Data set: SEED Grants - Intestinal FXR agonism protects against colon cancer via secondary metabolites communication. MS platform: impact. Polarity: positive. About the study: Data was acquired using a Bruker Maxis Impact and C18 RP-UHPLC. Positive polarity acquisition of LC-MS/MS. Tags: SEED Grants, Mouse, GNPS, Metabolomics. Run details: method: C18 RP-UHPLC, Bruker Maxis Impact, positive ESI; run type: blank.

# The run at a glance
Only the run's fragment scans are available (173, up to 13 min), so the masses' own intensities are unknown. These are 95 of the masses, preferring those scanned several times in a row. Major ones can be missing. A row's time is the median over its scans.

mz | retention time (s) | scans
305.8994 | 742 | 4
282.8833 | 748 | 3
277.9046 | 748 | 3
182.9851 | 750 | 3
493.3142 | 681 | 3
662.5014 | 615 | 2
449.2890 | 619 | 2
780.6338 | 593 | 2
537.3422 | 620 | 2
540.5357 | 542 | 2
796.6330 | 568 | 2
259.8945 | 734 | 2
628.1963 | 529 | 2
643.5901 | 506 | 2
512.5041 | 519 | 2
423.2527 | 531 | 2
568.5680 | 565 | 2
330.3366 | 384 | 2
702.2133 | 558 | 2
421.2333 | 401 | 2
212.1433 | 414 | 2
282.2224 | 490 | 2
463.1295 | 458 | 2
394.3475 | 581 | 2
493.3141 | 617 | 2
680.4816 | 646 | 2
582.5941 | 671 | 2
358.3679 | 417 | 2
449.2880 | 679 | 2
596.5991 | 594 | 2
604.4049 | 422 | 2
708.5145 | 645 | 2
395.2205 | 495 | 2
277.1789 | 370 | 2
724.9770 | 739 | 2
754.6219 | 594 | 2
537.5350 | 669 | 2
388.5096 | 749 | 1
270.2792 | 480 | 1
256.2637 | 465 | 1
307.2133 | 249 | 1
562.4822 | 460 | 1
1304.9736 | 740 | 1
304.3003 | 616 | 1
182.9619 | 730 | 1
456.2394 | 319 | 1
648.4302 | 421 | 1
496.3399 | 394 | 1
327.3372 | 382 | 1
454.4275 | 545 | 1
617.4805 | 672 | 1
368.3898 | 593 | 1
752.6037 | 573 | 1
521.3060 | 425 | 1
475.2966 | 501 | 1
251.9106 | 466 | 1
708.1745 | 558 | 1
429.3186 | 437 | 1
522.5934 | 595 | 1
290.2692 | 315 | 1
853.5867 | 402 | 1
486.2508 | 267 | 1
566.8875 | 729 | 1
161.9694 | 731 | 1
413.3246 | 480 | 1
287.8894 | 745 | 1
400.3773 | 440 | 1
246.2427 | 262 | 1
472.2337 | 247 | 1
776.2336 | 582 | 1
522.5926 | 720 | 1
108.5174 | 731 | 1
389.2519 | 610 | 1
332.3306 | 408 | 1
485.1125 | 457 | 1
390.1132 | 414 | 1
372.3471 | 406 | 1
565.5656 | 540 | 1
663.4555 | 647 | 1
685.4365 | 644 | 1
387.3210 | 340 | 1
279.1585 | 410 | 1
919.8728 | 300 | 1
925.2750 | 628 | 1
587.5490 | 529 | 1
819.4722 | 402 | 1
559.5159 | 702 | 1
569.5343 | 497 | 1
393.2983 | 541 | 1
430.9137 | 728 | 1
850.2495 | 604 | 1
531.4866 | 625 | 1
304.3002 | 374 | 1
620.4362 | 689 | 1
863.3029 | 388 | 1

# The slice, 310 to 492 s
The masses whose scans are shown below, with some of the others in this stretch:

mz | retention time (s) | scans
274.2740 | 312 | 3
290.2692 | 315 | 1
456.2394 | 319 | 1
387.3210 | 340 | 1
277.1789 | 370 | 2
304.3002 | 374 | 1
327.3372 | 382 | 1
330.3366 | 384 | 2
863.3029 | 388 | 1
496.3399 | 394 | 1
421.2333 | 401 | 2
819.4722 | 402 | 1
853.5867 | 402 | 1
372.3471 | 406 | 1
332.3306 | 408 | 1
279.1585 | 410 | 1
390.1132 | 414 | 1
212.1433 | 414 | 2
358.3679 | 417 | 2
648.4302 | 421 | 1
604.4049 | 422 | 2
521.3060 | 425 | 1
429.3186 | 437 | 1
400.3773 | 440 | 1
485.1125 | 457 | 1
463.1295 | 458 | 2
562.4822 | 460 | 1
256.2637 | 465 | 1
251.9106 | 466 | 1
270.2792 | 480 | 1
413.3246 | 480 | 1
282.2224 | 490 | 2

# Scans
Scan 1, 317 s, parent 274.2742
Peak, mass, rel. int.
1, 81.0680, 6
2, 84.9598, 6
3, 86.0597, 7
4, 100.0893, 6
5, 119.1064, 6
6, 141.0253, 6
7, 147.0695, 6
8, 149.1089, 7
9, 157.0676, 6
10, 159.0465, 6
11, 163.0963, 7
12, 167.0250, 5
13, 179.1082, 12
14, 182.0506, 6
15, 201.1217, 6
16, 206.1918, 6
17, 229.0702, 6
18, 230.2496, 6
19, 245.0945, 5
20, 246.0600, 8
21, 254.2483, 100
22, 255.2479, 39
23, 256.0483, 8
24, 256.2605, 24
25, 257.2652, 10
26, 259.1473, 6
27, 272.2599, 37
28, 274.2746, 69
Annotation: Best ion formula, uncertain: C16H36NO2+.

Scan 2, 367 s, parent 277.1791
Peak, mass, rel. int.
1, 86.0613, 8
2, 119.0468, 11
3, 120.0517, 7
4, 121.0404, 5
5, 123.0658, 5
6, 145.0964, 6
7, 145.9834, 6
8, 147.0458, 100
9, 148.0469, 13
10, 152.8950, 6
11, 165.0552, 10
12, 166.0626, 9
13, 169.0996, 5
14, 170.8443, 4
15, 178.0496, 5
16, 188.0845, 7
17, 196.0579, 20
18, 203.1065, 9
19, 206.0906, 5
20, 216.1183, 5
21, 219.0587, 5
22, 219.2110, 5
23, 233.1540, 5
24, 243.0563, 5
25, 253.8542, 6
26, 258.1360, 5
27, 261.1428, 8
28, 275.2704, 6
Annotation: Best ion formula, uncertain: C17H25O3+. A better scan would help confirm this. Some main peaks are unassigned, so the spectrum may be mixed.

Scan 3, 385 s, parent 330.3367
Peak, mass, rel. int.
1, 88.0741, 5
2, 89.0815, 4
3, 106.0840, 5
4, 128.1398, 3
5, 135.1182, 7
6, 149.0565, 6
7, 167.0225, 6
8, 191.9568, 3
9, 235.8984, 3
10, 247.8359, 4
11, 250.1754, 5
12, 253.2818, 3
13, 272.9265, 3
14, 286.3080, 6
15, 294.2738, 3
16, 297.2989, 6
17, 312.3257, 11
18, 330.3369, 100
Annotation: Ion formula C20H44NO2+; adduct and structure open.

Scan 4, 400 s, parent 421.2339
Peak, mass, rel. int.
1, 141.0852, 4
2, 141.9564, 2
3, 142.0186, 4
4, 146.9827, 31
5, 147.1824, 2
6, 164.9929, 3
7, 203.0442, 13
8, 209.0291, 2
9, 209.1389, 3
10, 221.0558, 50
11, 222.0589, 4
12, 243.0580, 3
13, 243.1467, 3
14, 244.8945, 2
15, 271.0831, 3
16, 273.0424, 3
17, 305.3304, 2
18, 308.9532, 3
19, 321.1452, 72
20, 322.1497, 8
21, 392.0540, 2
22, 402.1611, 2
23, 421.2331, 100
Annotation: Ion formula C18H39NaO7P+; adduct and structure open. A better scan would help confirm this.

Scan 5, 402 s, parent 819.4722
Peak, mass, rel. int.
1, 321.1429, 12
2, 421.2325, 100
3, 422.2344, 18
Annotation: Ion formula C36H78NaO14P2+; adduct and structure open. (p = 0.99).
Assigned peaks:
  m/z 321.1429 C12H27NaO6P+

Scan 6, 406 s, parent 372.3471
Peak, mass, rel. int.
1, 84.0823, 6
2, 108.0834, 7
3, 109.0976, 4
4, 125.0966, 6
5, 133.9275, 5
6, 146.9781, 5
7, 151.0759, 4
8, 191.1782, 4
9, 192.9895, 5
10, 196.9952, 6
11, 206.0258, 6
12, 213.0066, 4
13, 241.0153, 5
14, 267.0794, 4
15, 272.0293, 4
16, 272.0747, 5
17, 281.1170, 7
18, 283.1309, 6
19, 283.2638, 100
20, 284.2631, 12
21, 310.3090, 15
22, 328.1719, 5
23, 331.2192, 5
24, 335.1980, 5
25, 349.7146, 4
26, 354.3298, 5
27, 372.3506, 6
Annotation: Ion formula C22H46NO3+; adduct and structure open. (p = 0.93).
Assigned peaks:
  m/z 125.0966 C8H13O+
  m/z 191.1782 C14H23+
  m/z 283.2638 C18H35O2+ (C4H11NO lost)
  m/z 310.3090 C20H40NO+ (C2H6O2 lost)
  m/z 372.3506 precursor

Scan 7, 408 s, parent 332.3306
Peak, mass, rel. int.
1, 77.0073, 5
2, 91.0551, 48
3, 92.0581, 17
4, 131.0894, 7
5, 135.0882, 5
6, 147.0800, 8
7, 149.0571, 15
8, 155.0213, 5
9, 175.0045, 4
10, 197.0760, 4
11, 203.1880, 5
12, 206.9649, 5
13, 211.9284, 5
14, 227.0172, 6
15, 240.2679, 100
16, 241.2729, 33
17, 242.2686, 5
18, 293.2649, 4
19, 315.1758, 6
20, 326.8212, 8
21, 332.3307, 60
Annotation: Ion formula C23H42N+; adduct and structure open. (p = 0.98). Class: Benzene and substituted derivatives. A better scan would help confirm this.
Assigned peaks:
  m/z 91.0551 C7H7+
  m/z 240.2679 C16H34N+ (C7H8 lost)
  m/z 332.3307 precursor

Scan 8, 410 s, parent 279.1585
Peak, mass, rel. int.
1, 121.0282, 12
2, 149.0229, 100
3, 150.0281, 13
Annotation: Tentatively Dibutyl phthalate, CCCCOC(=O)c1ccccc1C(=O)OCCCC or a related isomer (C16H22O4, [M+H]+). (p = 0.52).
Assigned peaks:
  m/z 121.0282 C7H5O2+
  m/z 149.0229 C8H5O3+

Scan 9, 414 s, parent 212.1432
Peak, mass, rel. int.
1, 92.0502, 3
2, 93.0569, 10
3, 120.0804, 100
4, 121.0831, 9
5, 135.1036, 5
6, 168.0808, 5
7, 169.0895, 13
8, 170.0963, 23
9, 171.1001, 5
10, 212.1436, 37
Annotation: Tentatively N-phenyl-4-propan-2-ylaniline, CC(C)c1ccc(Nc2ccccc2)cc1 (C15H17N, [M+H]+). (p = 0.67). Class: Benzene and substituted derivatives.
Assigned peaks:
  m/z 93.0569 C6H7N+•
  m/z 120.0804 C8H10N+ (C7H8 lost)
  m/z 168.0808 C12H10N+ (C3H8 lost)
  m/z 170.0963 C12H12N+ (C3H6 lost)
  m/z 212.1436 precursor
Ranked candidates for C15H17N [M+H]+:
  N-phenyl-4-propan-2-ylaniline, CC(C)c1ccc(Nc2ccccc2)cc1 0.67
  something else 0.33

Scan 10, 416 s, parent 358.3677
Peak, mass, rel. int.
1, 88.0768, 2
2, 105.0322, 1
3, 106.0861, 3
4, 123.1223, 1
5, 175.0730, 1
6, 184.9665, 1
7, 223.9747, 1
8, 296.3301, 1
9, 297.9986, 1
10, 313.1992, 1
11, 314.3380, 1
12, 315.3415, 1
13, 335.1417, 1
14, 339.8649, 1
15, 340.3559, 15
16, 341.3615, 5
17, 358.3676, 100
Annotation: Ion formula C22H48NO2+; adduct and structure open. A better scan would help confirm this. (p = 0.94).
Assigned peaks:
  m/z 106.0861 C4H12NO2+
  m/z 296.3301 C20H42N+ (C2H6O2 lost)
  m/z 340.3559 C22H46NO+ (H2O lost)
  m/z 358.3676 precursor

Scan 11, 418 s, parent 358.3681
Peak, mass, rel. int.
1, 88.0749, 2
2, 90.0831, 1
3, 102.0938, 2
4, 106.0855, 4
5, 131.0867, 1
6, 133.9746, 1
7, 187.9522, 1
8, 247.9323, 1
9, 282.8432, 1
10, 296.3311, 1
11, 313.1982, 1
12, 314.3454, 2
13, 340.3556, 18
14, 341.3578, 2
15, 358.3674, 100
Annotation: Ion formula C22H48NO2+; adduct and structure open. A better scan would help confirm this. (p = 0.93).
Assigned peaks:
  m/z 88.0749 C4H10NO+
  m/z 106.0855 C4H12NO2+
  m/z 340.3556 C22H46NO+ (H2O lost)
  m/z 358.3674 precursor

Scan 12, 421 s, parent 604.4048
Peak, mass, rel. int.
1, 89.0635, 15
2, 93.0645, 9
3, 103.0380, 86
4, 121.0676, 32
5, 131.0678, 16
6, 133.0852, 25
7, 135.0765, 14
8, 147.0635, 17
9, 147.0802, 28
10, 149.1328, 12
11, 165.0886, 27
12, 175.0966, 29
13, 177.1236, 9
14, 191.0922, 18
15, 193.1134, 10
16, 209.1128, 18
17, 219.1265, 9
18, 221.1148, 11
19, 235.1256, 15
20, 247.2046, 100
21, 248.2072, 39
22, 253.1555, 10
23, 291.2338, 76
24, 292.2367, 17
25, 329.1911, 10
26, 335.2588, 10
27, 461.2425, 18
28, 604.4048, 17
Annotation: Ion formula C31H58NO10+; adduct and structure open. A better scan would help confirm this.

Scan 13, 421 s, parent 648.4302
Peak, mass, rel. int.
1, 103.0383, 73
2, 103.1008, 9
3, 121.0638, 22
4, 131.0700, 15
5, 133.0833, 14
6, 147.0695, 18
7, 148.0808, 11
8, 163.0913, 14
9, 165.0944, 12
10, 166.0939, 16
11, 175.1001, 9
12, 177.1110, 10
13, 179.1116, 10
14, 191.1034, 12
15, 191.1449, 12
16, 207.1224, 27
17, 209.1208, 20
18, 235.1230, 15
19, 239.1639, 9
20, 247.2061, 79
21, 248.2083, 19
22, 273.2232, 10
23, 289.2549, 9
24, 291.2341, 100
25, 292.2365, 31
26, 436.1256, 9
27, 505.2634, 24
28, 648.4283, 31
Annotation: Best ion formula, uncertain: C33H62NO11+. This spectrum alone may not be enough to confirm it.

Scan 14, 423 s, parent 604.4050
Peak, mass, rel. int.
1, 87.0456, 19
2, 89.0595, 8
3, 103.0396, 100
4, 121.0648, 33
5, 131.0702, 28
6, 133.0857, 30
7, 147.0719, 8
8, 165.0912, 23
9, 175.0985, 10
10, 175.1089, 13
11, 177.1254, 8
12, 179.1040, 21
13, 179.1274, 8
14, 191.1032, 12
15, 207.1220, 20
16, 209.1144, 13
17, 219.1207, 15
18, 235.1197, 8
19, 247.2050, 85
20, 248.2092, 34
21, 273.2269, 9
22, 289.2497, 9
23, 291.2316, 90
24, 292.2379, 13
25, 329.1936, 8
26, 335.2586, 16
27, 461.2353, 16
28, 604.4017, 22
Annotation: Tentatively CCCCCCCCCc1ccc(OCCOCCOCCOCCOCCOCCOCCOCC(=O)O)cc1 (C31H54O10, [M+NH4]+). (p = 0.56).
Assigned peaks:
  m/z 89.0595 C4H9O2+
  m/z 103.0396 C4H7O3+
  m/z 121.0648 C8H9O+
  m/z 131.0702 C6H11O3+
  m/z 133.0857 C6H13O3+
  m/z 165.0912 C10H13O2+
  m/z 179.1274 C8H19O4+
  m/z 207.1220 C9H19O5+
  m/z 247.2050 C17H27O+
  m/z 291.2316 C19H31O2+
  m/z 329.1936 C17H29O6+
  m/z 335.2586 C21H35O3+
  m/z 461.2353 C22H37O10+
  m/z 604.4017 precursor
Ranked candidates for C31H54O10 [M+NH4]+:
  CCCCCCCCCc1ccc(OCCOCCOCCOCCOCCOCCOCCOCC(=O)O)cc1 0.56
  CCC(C)CCC(CC)c1ccc(OCCOCCOCCOCCOCCOCCOCCOCC(=O)O)cc1 0.06
  something else 0.38

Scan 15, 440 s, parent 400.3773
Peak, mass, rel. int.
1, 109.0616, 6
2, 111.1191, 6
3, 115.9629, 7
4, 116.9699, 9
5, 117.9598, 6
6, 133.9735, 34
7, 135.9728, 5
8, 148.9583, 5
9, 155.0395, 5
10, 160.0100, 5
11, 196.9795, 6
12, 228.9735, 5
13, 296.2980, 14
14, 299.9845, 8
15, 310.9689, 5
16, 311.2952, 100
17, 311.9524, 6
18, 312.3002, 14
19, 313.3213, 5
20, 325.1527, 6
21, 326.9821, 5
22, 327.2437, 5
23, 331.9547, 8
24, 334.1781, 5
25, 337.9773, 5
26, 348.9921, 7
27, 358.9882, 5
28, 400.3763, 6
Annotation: Best ion formula, uncertain: C24H50NO3+. (p = 0.83).
Assigned peaks:
  m/z 311.2952 C20H39O2+ (C4H11NO lost)
  m/z 400.3763 precursor

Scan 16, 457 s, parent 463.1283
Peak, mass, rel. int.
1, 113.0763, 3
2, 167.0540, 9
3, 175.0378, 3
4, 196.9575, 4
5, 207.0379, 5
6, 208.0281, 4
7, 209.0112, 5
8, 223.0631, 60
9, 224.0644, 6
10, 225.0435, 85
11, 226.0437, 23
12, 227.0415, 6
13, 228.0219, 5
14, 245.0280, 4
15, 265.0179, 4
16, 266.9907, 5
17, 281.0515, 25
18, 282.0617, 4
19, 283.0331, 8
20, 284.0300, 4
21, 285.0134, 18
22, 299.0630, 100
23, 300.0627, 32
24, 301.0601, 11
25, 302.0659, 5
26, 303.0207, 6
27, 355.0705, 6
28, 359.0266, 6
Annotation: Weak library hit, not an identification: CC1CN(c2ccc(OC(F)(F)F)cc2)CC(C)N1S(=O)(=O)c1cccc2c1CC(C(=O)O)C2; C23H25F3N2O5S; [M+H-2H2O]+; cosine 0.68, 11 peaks.

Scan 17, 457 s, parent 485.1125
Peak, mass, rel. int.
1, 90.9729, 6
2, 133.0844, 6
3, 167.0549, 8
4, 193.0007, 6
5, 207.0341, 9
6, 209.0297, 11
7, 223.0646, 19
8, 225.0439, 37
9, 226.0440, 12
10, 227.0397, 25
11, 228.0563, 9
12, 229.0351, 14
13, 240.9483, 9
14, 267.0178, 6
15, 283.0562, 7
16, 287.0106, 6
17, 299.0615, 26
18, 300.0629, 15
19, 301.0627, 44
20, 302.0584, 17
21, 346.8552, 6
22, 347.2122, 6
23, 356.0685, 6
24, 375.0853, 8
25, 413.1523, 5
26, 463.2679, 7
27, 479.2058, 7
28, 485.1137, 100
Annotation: Mass differences fit C5H7NO3 to 356.0685.

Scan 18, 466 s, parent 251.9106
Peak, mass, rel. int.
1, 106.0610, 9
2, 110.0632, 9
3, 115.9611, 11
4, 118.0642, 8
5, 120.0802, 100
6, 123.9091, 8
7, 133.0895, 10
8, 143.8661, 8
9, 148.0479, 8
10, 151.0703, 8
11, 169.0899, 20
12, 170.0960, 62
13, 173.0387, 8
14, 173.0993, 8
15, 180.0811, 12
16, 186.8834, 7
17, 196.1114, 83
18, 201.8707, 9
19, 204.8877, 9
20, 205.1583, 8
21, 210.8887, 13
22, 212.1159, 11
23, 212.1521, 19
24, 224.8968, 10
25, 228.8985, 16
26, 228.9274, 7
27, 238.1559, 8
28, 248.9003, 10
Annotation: No annotation.

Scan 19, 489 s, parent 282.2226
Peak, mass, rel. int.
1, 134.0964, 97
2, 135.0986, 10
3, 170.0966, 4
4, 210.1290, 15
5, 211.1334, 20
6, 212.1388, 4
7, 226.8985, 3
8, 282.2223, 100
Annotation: [M+H]+ of C20H27N; probably DBDPA, CC(C)(C)c1ccc(Nc2ccc(C(C)(C)C)cc2)cc1 or a near isomer. A better scan would help confirm this. (p = 0.70).
Assigned peaks:
  m/z 134.0964 C9H12N+
  m/z 170.0966 C12H12N+
  m/z 282.2223 precursor
Ranked candidates for C20H27N [M+H]+:
  DBDPA, CC(C)(C)c1ccc(Nc2ccc(C(C)(C)C)cc2)cc1 0.43
  N-phenyl-4-(2,4,4-trimethylpentan-2-yl)aniline, CC(C)(C)CC(C)(C)c1ccc(Nc2ccccc2)cc1 0.05
  something else 0.52

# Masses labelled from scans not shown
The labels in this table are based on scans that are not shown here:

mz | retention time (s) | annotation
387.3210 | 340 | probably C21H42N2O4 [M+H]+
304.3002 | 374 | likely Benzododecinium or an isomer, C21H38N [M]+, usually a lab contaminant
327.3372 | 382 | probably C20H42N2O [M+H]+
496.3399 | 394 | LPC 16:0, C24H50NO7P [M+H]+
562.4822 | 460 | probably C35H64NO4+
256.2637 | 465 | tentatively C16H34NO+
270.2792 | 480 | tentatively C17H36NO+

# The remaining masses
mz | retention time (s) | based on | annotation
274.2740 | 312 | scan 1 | tentatively C16H36NO2+
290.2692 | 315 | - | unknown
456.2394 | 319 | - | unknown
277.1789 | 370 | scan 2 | tentatively C17H25O3+ (the spectrum may be mixed)
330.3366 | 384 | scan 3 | probably C20H44NO2+
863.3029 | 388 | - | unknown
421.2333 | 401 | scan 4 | probably C18H39NaO7P+
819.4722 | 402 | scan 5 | C36H78NaO14P2+
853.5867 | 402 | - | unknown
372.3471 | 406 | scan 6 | C22H46NO3+
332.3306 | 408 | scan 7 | probably C23H42N+
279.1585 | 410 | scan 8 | tentatively Dibutyl phthalate or an isomer, C16H22O4 [M+H]+, usually a lab contaminant
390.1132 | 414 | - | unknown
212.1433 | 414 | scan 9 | tentatively N-phenyl-4-propan-2-ylaniline, C15H17N [M+H]+, usually a lab contaminant
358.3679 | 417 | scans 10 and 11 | probably C22H48NO2+
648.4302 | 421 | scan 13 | tentatively C33H62NO11+
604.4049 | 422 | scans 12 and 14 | tentatively CCCCCCCCCc1ccc(OCCOCCOCCOCCOCCOCCOCCOCC(=O)O)cc1, C31H54O10 [M+NH4]+, usually a lab contaminant
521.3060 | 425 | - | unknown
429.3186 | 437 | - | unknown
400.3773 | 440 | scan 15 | tentatively C24H50NO3+
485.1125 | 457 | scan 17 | unknown
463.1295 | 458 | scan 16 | unknown
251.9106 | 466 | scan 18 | unknown
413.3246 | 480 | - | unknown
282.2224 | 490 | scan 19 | likely DBDPA or an isomer, C20H27N [M+H]+, usually a lab contaminant